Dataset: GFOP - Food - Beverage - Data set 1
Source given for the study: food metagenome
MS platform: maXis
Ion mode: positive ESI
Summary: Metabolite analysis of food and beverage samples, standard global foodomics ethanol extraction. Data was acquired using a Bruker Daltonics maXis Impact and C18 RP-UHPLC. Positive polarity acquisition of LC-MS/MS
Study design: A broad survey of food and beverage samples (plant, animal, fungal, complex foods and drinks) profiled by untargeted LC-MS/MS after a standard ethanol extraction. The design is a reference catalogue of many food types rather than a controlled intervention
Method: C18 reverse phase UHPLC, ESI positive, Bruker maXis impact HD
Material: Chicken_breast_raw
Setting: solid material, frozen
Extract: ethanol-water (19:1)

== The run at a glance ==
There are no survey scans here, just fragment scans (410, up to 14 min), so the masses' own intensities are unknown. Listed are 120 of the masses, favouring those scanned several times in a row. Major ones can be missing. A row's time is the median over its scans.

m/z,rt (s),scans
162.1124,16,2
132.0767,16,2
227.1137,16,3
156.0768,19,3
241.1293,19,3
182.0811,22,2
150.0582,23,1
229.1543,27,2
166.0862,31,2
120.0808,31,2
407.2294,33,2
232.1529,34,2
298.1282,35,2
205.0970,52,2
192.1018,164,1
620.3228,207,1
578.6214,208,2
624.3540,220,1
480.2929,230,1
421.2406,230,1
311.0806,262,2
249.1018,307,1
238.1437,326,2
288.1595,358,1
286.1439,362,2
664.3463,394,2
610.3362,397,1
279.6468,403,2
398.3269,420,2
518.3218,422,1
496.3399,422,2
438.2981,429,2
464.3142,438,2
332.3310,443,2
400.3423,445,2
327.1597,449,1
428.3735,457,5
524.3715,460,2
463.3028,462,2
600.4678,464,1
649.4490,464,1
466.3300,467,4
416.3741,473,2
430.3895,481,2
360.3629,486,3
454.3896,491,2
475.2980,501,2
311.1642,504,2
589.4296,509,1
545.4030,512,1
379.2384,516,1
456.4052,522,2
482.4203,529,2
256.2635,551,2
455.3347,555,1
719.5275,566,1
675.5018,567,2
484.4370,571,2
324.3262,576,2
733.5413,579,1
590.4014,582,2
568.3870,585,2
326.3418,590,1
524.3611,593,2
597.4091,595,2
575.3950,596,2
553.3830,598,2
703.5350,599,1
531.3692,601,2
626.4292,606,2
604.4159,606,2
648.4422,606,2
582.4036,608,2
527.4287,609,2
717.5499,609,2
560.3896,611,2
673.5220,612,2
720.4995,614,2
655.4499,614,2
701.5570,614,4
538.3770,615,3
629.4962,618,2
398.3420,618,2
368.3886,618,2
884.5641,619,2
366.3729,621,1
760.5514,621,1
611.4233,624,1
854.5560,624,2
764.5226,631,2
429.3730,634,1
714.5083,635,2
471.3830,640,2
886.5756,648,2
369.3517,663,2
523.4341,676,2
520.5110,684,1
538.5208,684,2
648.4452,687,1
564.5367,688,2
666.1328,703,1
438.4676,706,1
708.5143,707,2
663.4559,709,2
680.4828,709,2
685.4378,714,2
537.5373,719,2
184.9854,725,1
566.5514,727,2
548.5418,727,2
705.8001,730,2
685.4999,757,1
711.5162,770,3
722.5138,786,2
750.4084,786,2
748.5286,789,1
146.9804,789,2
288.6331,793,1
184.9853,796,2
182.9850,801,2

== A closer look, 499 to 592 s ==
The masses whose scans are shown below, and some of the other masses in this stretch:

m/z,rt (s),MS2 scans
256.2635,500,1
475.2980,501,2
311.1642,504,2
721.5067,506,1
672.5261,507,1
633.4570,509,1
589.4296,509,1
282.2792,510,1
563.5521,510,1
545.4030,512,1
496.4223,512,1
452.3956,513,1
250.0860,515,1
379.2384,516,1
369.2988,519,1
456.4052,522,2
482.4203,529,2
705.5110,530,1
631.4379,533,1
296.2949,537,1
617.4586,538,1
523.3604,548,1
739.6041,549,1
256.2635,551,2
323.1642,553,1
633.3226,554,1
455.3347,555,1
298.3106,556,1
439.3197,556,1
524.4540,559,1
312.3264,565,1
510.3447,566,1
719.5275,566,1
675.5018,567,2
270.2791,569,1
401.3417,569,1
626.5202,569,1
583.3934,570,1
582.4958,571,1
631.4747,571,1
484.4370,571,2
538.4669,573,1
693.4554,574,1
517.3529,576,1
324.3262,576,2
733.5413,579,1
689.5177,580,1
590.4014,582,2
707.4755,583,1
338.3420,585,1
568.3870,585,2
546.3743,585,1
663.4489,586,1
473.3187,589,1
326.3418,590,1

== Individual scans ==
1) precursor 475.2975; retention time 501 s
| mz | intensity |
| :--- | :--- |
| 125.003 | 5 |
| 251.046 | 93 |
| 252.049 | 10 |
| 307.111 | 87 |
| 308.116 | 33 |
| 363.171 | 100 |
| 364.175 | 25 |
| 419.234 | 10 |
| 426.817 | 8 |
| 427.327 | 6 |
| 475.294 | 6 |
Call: Likely formula C28H43O4P ([M+H]+, ion C28H44O4P+). Confidence 0.90. Class: Organic phosphoric acids and derivatives.
Fragment ions:
  m/z 251.046 C12H12O4P+
  m/z 307.111 C16H20O4P+
  m/z 363.171 C20H28O4P+
  m/z 419.234 C24H36O4P+
  m/z 475.294 C28H44O4P+ precursor

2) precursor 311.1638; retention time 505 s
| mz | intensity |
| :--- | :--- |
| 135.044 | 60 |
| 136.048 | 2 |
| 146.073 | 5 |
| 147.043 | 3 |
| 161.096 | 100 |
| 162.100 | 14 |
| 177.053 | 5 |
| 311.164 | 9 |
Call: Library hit: Avobenzone; C20H22O3; [M+H]+; COc1ccc(C(=O)CC(=O)c2ccc(C(C)(C)C)cc2)cc1. Belongs to Phenylpropanoids and polyketides > Linear 1,3-diarylpropanoids.
Fragment ions:
  m/z 135.044 C8H7O2+ methylenedioxybenzyl or methoxybenzoyl
  m/z 161.096 C11H13O+
  m/z 311.164 C20H23O3+ precursor

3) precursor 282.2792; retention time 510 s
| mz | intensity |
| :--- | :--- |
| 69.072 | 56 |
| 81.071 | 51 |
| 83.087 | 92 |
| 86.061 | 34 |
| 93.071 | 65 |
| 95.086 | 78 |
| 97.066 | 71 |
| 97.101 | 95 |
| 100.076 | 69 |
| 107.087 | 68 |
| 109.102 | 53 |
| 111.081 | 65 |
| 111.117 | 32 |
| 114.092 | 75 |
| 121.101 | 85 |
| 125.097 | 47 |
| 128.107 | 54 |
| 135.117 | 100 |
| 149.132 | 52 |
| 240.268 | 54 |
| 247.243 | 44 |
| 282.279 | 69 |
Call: Tentatively the lipid FA 18:1 amide (C18H35NO, [M+H]+). Confidence 0.50.
Fragment ions:
  m/z 86.061 C4H8NO+
  m/z 93.071 C7H9+
  m/z 95.086 C7H11+
  m/z 97.066 C6H9O+
  m/z 97.101 C7H13+
  m/z 100.076 C5H10NO+
  m/z 107.087 C8H11+
  m/z 109.102 C8H13+
  m/z 111.081 C7H11O+
  m/z 111.117 C8H15+
  m/z 114.092 C6H12NO+
  m/z 121.101 C9H13+
  m/z 125.097 C8H13O+
  m/z 128.107 C7H14NO+
  m/z 135.117 C10H15+
  m/z 149.132 C11H17+
  m/z 240.268 C16H34N+
  m/z 247.243 C18H31+
  m/z 282.279 C18H36NO+ precursor

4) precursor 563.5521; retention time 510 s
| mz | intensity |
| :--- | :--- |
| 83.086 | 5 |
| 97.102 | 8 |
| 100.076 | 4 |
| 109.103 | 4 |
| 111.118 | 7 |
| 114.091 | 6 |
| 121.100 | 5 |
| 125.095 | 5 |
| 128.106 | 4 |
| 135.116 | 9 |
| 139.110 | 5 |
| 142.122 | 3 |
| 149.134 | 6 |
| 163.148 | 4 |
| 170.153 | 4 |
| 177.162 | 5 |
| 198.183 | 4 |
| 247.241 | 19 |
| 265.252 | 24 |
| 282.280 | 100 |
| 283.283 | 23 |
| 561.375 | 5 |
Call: Appears at about the same time as scan 3, and the two masses fit one molecule, C18H35NO, as [M+H]+ there and [2M+H]+ here. Tentatively the lipid FA 18:1 amide (C18H35NO, [2M+H]+). This ion alone may not settle the call. Confidence 0.69.
Fragment ions:
  m/z 83.086 C6H11+
  m/z 100.076 C5H10NO+
  m/z 114.091 C6H12NO+
  m/z 128.106 C7H14NO+
  m/z 247.241 C18H31+
  m/z 265.252 C18H33O+
  m/z 282.280 C18H36NO+

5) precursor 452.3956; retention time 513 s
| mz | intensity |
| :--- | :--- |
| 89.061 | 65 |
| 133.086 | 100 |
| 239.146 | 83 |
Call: The ion is C24H54NO6+. A better scan would help confirm this. Some main peaks are unassigned, so the spectrum may be mixed.

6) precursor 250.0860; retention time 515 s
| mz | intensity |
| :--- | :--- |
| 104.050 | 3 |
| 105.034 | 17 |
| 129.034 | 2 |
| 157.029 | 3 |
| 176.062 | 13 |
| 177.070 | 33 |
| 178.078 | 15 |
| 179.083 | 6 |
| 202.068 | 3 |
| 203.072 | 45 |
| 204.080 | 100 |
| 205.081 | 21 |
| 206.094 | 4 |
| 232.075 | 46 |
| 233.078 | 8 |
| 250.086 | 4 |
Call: Tentative: 2-Cyano-3,3-diphenylacrylic acid (C16H11NO2, [M+H]+), c1cccc(C(=C(C#N)C(=O)O)c2ccccc2)c1, or a close isomer.
Fragment ions:
  m/z 105.034 C7H5O+
  m/z 176.062 C14H8+•
  m/z 177.070 C14H9+
  m/z 203.072 C15H9N+•
  m/z 204.080 C15H10N+
  m/z 232.075 C16H10NO+
  m/z 250.086 C16H12NO2+ precursor

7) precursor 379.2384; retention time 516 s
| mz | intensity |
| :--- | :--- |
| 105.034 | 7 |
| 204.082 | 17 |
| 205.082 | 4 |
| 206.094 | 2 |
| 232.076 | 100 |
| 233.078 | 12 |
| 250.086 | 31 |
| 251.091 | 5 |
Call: C24H27NO2, seen as [M+NH4]+; assigned to Octocrylene, CCCCC(CC)COC(=O)C(C#N)=C(c1ccccc1)c1ccccc1. Some main peaks are unassigned, so the spectrum may be mixed.

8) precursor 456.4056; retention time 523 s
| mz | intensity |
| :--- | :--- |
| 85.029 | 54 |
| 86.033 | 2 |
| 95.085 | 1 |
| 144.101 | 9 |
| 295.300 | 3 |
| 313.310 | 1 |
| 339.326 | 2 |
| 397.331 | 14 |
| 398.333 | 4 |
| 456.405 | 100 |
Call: Fragments are those of a acylcarnitine. Mass fits CAR 20:0, C27H53NO4, as [M+H]+.
Fragment ions:
  m/z 85.029 C4H5O2+
  m/z 144.101 C7H14NO2+
  m/z 295.300 C20H39O+
  m/z 339.326 C22H43O2+
  m/z 397.331 C24H45O4+
  m/z 456.405 C27H54NO4+ precursor

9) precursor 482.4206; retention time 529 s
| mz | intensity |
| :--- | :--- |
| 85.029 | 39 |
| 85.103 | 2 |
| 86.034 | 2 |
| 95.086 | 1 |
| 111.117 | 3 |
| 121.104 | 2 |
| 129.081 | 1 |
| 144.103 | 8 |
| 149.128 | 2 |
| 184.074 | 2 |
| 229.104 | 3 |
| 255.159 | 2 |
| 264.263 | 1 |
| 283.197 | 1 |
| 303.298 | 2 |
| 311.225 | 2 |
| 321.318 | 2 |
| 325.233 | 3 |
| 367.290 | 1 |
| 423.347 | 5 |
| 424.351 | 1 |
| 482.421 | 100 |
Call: Fragments are those of a acylcarnitine. Mass fits CAR 22:1, C29H55NO4, as [M+H]+.
Fragment ions:
  m/z 85.029 C4H5O2+
  m/z 111.117 C8H15+
  m/z 144.103 C7H14NO2+
  m/z 255.159 C14H23O4+
  m/z 423.347 C26H47O4+
  m/z 482.421 C29H56NO4+ precursor

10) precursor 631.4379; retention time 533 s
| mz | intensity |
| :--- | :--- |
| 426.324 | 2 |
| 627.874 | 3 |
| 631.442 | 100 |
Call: Best ion formula, uncertain: C32H64NaO10+. This ion alone may not settle the call.

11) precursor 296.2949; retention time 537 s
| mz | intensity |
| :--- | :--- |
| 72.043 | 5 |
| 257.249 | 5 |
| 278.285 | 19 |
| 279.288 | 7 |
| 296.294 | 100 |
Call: Likely formula C19H37NO ([M+H]+, ion C19H38NO+). Confidence 0.75.
Fragment ions:
  m/z 278.285 C19H36N+
  m/z 296.294 C19H38NO+ precursor

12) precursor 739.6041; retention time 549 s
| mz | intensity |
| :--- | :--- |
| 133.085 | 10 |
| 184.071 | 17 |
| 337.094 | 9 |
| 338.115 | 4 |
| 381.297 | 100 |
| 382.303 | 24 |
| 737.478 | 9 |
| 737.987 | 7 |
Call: The ion is C42H84NaO8+. Confidence 0.96.
Fragment ions:
  m/z 381.297 C21H42NaO4+

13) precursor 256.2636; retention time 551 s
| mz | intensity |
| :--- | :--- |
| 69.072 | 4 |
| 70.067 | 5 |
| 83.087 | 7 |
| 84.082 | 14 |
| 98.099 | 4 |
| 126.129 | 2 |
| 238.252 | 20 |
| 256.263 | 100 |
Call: The ion is C16H34NO+. A better scan would help confirm this.

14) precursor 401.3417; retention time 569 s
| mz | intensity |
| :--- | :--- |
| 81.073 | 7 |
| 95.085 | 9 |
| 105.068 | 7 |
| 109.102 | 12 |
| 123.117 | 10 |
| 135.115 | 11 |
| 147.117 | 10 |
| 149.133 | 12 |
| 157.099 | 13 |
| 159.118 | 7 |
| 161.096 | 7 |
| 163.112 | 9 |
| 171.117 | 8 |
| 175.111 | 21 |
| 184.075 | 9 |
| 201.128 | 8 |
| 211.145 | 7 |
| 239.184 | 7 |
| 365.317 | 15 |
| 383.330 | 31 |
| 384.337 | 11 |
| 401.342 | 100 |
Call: Losses from the precursor: H2O to 383.330. Low-mass fragments fit 171.117 C13H15+, 149.133 C11H17+, 147.117 C11H15+, 123.117 C9H15+, 109.102 C8H13+, 95.085 C7H11+. No confident formula. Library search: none.

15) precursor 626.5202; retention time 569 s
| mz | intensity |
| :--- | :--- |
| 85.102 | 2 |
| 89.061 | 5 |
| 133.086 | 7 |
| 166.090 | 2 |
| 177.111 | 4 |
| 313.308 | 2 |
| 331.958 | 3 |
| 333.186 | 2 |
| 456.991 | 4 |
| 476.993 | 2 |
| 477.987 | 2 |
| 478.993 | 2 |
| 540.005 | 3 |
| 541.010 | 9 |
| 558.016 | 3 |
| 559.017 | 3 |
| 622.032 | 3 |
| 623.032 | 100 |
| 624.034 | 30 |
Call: Best ion formula, uncertain: C33H72NO9+. Some main peaks are unassigned, so the spectrum may be mixed.

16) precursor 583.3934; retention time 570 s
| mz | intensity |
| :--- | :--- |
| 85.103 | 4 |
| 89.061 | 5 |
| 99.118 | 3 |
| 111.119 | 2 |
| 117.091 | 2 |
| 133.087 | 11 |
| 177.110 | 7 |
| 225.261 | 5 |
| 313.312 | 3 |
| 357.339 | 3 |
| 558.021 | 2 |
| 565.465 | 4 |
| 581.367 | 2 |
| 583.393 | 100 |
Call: Low-mass fragments fit 117.091 C6H13O2+, 89.061 C4H9O2+. Commonly read as 89.061 (polyethylene glycol unit), though other structures fit. No confident formula. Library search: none.

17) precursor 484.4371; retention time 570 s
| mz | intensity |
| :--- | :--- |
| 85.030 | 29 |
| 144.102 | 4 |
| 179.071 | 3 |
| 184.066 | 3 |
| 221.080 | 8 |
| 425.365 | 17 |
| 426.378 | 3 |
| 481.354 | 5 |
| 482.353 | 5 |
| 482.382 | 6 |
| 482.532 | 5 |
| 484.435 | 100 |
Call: Lipid: CAR 22:0 (C29H57NO4, [M+H]+).
Fragment ions:
  m/z 144.102 C7H14NO2+
  m/z 425.365 C26H49O4+
  m/z 484.435 C29H58NO4+ precursor

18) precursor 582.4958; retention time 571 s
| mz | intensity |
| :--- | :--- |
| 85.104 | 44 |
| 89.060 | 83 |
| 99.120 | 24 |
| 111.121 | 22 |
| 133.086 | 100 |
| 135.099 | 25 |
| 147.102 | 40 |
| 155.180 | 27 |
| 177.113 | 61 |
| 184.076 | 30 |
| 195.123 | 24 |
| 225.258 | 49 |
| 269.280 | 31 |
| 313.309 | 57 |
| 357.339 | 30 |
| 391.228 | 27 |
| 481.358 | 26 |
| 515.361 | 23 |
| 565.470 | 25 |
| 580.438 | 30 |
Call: Losses from the precursor: NH3 to 565.470. Low-mass fragments fit 155.180 C11H23+, 147.102 C7H15O3+, 133.086 C6H13O3+, 89.060 C4H9O2+. Commonly read as 133.086 (polyethylene glycol unit), 89.060 (polyethylene glycol unit), though other structures fit. No confident formula. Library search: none.

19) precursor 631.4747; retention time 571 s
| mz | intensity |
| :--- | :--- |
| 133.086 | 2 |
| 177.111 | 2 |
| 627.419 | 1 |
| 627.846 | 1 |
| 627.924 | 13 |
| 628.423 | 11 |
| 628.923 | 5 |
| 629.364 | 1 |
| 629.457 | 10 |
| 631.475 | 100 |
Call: Best ion formula, uncertain: C39H65O6+. The selected precursor is its M+2 isotope peak.

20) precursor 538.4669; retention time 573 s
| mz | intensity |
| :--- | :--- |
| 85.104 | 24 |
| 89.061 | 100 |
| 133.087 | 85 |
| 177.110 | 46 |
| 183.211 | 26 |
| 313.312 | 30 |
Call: Likely formula C29H60O7 ([M+NH4]+, ion C29H64NO7+). Confidence 0.81.
Structure candidates for C29H60O7 [M+NH4]+, most likely first:
  CCCCCCCCCCCCOCCOCCOCCOCCOCCOCCOCCCCC: 0.16
  CCCCCCCCCCOCCOCCOCCOCCOCCOCCOCCCCCCC: 0.12
  CCCCCCCCCCCCCCCCCOCCOCCOCCOCCOCCOCCO: 0.08
  other: 0.64
Fragment ions:
  m/z 183.211 C13H27+

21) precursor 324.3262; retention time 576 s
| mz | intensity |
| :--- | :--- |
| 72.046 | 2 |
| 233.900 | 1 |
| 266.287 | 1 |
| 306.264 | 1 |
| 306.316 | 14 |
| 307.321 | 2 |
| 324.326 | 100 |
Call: Likely formula C21H41NO ([M+H]+, ion C21H42NO+). Confidence 0.76.
Fragment ions:
  m/z 306.316 C21H40N+
  m/z 324.326 C21H42NO+ precursor

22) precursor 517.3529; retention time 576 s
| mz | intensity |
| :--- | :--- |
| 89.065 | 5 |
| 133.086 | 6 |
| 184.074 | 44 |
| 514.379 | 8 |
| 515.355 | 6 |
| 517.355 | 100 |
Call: Ranked ion formulas (unconfirmed): C31H49O6+, score 0.18. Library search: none.

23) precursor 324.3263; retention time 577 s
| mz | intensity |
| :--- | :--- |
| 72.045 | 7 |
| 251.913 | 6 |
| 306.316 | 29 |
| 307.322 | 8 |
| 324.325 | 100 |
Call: Likely formula C21H41NO ([M+H]+, ion C21H42NO+). Confidence 0.76.
Fragment ions:
  m/z 72.045 C3H6NO+
  m/z 306.316 C21H40N+
  m/z 324.325 C21H42NO+ precursor

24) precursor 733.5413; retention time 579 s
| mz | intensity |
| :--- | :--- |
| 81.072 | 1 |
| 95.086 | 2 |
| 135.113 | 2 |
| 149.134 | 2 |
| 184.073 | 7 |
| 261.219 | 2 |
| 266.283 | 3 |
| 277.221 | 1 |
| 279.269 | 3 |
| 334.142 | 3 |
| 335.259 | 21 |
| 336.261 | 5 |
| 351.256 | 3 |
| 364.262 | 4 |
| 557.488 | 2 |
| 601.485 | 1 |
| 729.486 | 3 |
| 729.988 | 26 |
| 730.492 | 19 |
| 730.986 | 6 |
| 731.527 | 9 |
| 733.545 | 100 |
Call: Low-mass fragments fit 135.113 C5H15N2O2+, 95.086 C7H11+. No confident formula. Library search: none.

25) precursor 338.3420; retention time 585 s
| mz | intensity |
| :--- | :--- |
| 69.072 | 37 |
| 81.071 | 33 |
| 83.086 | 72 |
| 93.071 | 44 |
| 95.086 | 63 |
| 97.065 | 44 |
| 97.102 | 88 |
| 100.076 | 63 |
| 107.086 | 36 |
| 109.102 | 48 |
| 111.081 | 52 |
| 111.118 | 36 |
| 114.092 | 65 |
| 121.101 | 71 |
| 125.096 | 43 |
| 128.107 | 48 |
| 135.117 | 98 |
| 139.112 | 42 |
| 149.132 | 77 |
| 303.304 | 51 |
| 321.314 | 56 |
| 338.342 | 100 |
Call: Likely formula C22H43NO ([M+H]+, ion C22H44NO+). Confidence 0.97. Class: Fatty Acyls.
Fragment ions:
  m/z 81.071 C6H9+
  m/z 83.086 C6H11+
  m/z 93.071 C7H9+
  m/z 95.086 C7H11+
  m/z 97.065 C6H9O+
  m/z 97.102 C7H13+
  m/z 100.076 C5H10NO+
  m/z 107.086 C8H11+
  m/z 109.102 C8H13+
  m/z 111.081 C7H11O+
  m/z 111.118 C8H15+
  m/z 114.092 C6H12NO+
  m/z 121.101 C9H13+
  m/z 125.096 C8H13O+
  m/z 128.107 C7H14NO+
  m/z 135.117 C10H15+
  m/z 139.112 C9H15O+
  m/z 149.132 C11H17+
  m/z 303.304 C22H39+
  m/z 321.314 C22H41O+
  m/z 338.342 C22H44NO+ precursor

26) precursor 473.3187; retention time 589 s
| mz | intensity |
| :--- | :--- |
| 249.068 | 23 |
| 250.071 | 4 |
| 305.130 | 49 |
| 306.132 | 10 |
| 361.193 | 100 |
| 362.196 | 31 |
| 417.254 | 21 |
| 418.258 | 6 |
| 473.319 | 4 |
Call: Likely formula C29H45O3P ([M+H]+, ion C29H46O3P+). Confidence 0.94. Class: Benzene and substituted derivatives.
Structure candidates for C29H45O3P [M+H]+, most likely first:
  CC(C)(C)c1ccc(OP(C)(=O)Oc2ccc(C(C)(C)C)cc2C(C)(C)C)c(C(C)(C)C)c1: 0.25
  bis(2,4-ditert-butylphenyl) methyl phosphite, COP(Oc1ccc(C(C)(C)C)cc1C(C)(C)C)Oc1ccc(C(C)(C)C)cc1C(C)(C)C: 0.14
  Cc1cc(C(C)(C)C)c(OP(O)Oc2ccc(C(C)(C)C)cc2C(C)(C)C)c(C(C)(C)C)c1: 0.11
  other: 0.50
Fragment ions:
  m/z 249.068 C13H14O3P+
  m/z 305.130 C17H22O3P+
  m/z 361.193 C21H30O3P+
  m/z 473.319 C29H46O3P+ precursor

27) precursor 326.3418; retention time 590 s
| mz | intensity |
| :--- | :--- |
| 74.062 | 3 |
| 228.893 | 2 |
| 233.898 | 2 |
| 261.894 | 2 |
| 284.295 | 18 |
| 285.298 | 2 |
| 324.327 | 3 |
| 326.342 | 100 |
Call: The ion is C21H44NO+. Confidence 0.91.
Structure candidates for C21H43NO [M+H]+, most likely first:
  16-methyl-N-propan-2-ylheptadecanamide, CC(C)CCCCCCCCCCCCCCC(=O)NC(C)C: 0.11
  N-propan-2-yloctadecanamide, CCCCCCCCCCCCCCCCCC(=O)NC(C)C: 0.09
  other: 0.80
Fragment ions:
  m/z 284.295 C18H38NO+
  m/z 326.342 C21H44NO+ precursor

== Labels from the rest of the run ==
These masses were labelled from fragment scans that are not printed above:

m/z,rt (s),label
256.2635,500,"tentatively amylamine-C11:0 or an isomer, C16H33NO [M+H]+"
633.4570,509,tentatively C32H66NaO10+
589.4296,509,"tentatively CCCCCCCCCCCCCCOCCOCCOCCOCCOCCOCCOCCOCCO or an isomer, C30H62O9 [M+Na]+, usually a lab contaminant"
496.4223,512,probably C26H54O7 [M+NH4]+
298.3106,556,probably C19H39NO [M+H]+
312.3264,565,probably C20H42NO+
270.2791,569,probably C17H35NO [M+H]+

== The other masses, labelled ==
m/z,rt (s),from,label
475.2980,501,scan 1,probably C28H43O4P [M+H]+
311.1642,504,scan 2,"putatively Avobenzone, C20H22O3 [M+H]+"
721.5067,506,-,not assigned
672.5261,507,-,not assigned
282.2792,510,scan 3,"tentatively FA 18:1 amide, C18H35NO [M+H]+, usually a lab contaminant"
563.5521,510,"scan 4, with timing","probably [2M+H]+ of the molecule that gives 282.2792 (tentatively FA 18:1 amide), usually a lab contaminant"
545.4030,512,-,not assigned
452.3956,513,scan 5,probably C24H54NO6+ (the spectrum may be mixed)
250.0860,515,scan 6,"tentatively 2-Cyano-3,3-diphenylacrylic acid or an isomer, C16H11NO2 [M+H]+"
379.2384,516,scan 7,"likely Octocrylene, C24H27NO2 [M+NH4]+ (the spectrum may be mixed), usually a lab contaminant"
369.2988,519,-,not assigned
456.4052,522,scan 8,"CAR 20:0, C27H53NO4 [M+H]+"
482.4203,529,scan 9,"CAR 22:1, C29H55NO4 [M+H]+"
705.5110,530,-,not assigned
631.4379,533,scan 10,tentatively C32H64NaO10+
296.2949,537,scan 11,probably C19H37NO [M+H]+
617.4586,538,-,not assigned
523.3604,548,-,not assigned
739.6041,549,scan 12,C42H84NaO8+
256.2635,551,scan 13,probably C16H34NO+
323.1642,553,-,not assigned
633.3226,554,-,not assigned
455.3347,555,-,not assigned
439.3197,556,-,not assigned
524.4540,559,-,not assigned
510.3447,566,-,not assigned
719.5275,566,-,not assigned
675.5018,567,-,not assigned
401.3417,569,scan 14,not assigned
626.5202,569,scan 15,tentatively C33H72NO9+ (the spectrum may be mixed)
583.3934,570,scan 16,not assigned
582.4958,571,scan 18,not assigned
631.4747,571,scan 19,perhaps an isotope peak of C39H65O6+
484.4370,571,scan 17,"CAR 22:0, C29H57NO4 [M+H]+"
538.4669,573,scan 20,probably C29H60O7 [M+NH4]+
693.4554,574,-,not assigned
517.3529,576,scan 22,not assigned
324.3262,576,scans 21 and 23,probably C21H41NO [M+H]+
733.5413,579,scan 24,not assigned
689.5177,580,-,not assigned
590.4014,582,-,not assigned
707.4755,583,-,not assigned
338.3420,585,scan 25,probably C22H43NO [M+H]+
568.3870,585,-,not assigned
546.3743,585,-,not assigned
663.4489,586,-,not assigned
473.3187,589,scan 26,probably C29H45O3P [M+H]+
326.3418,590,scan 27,C21H44NO+

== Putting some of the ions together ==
- At 510 s, 2 masses probably come from one molecule, tentatively FA 18:1 amide (C18H35NO), usually a lab contaminant: 282.2792 [M+H]+ and 563.5521 [2M+H]+.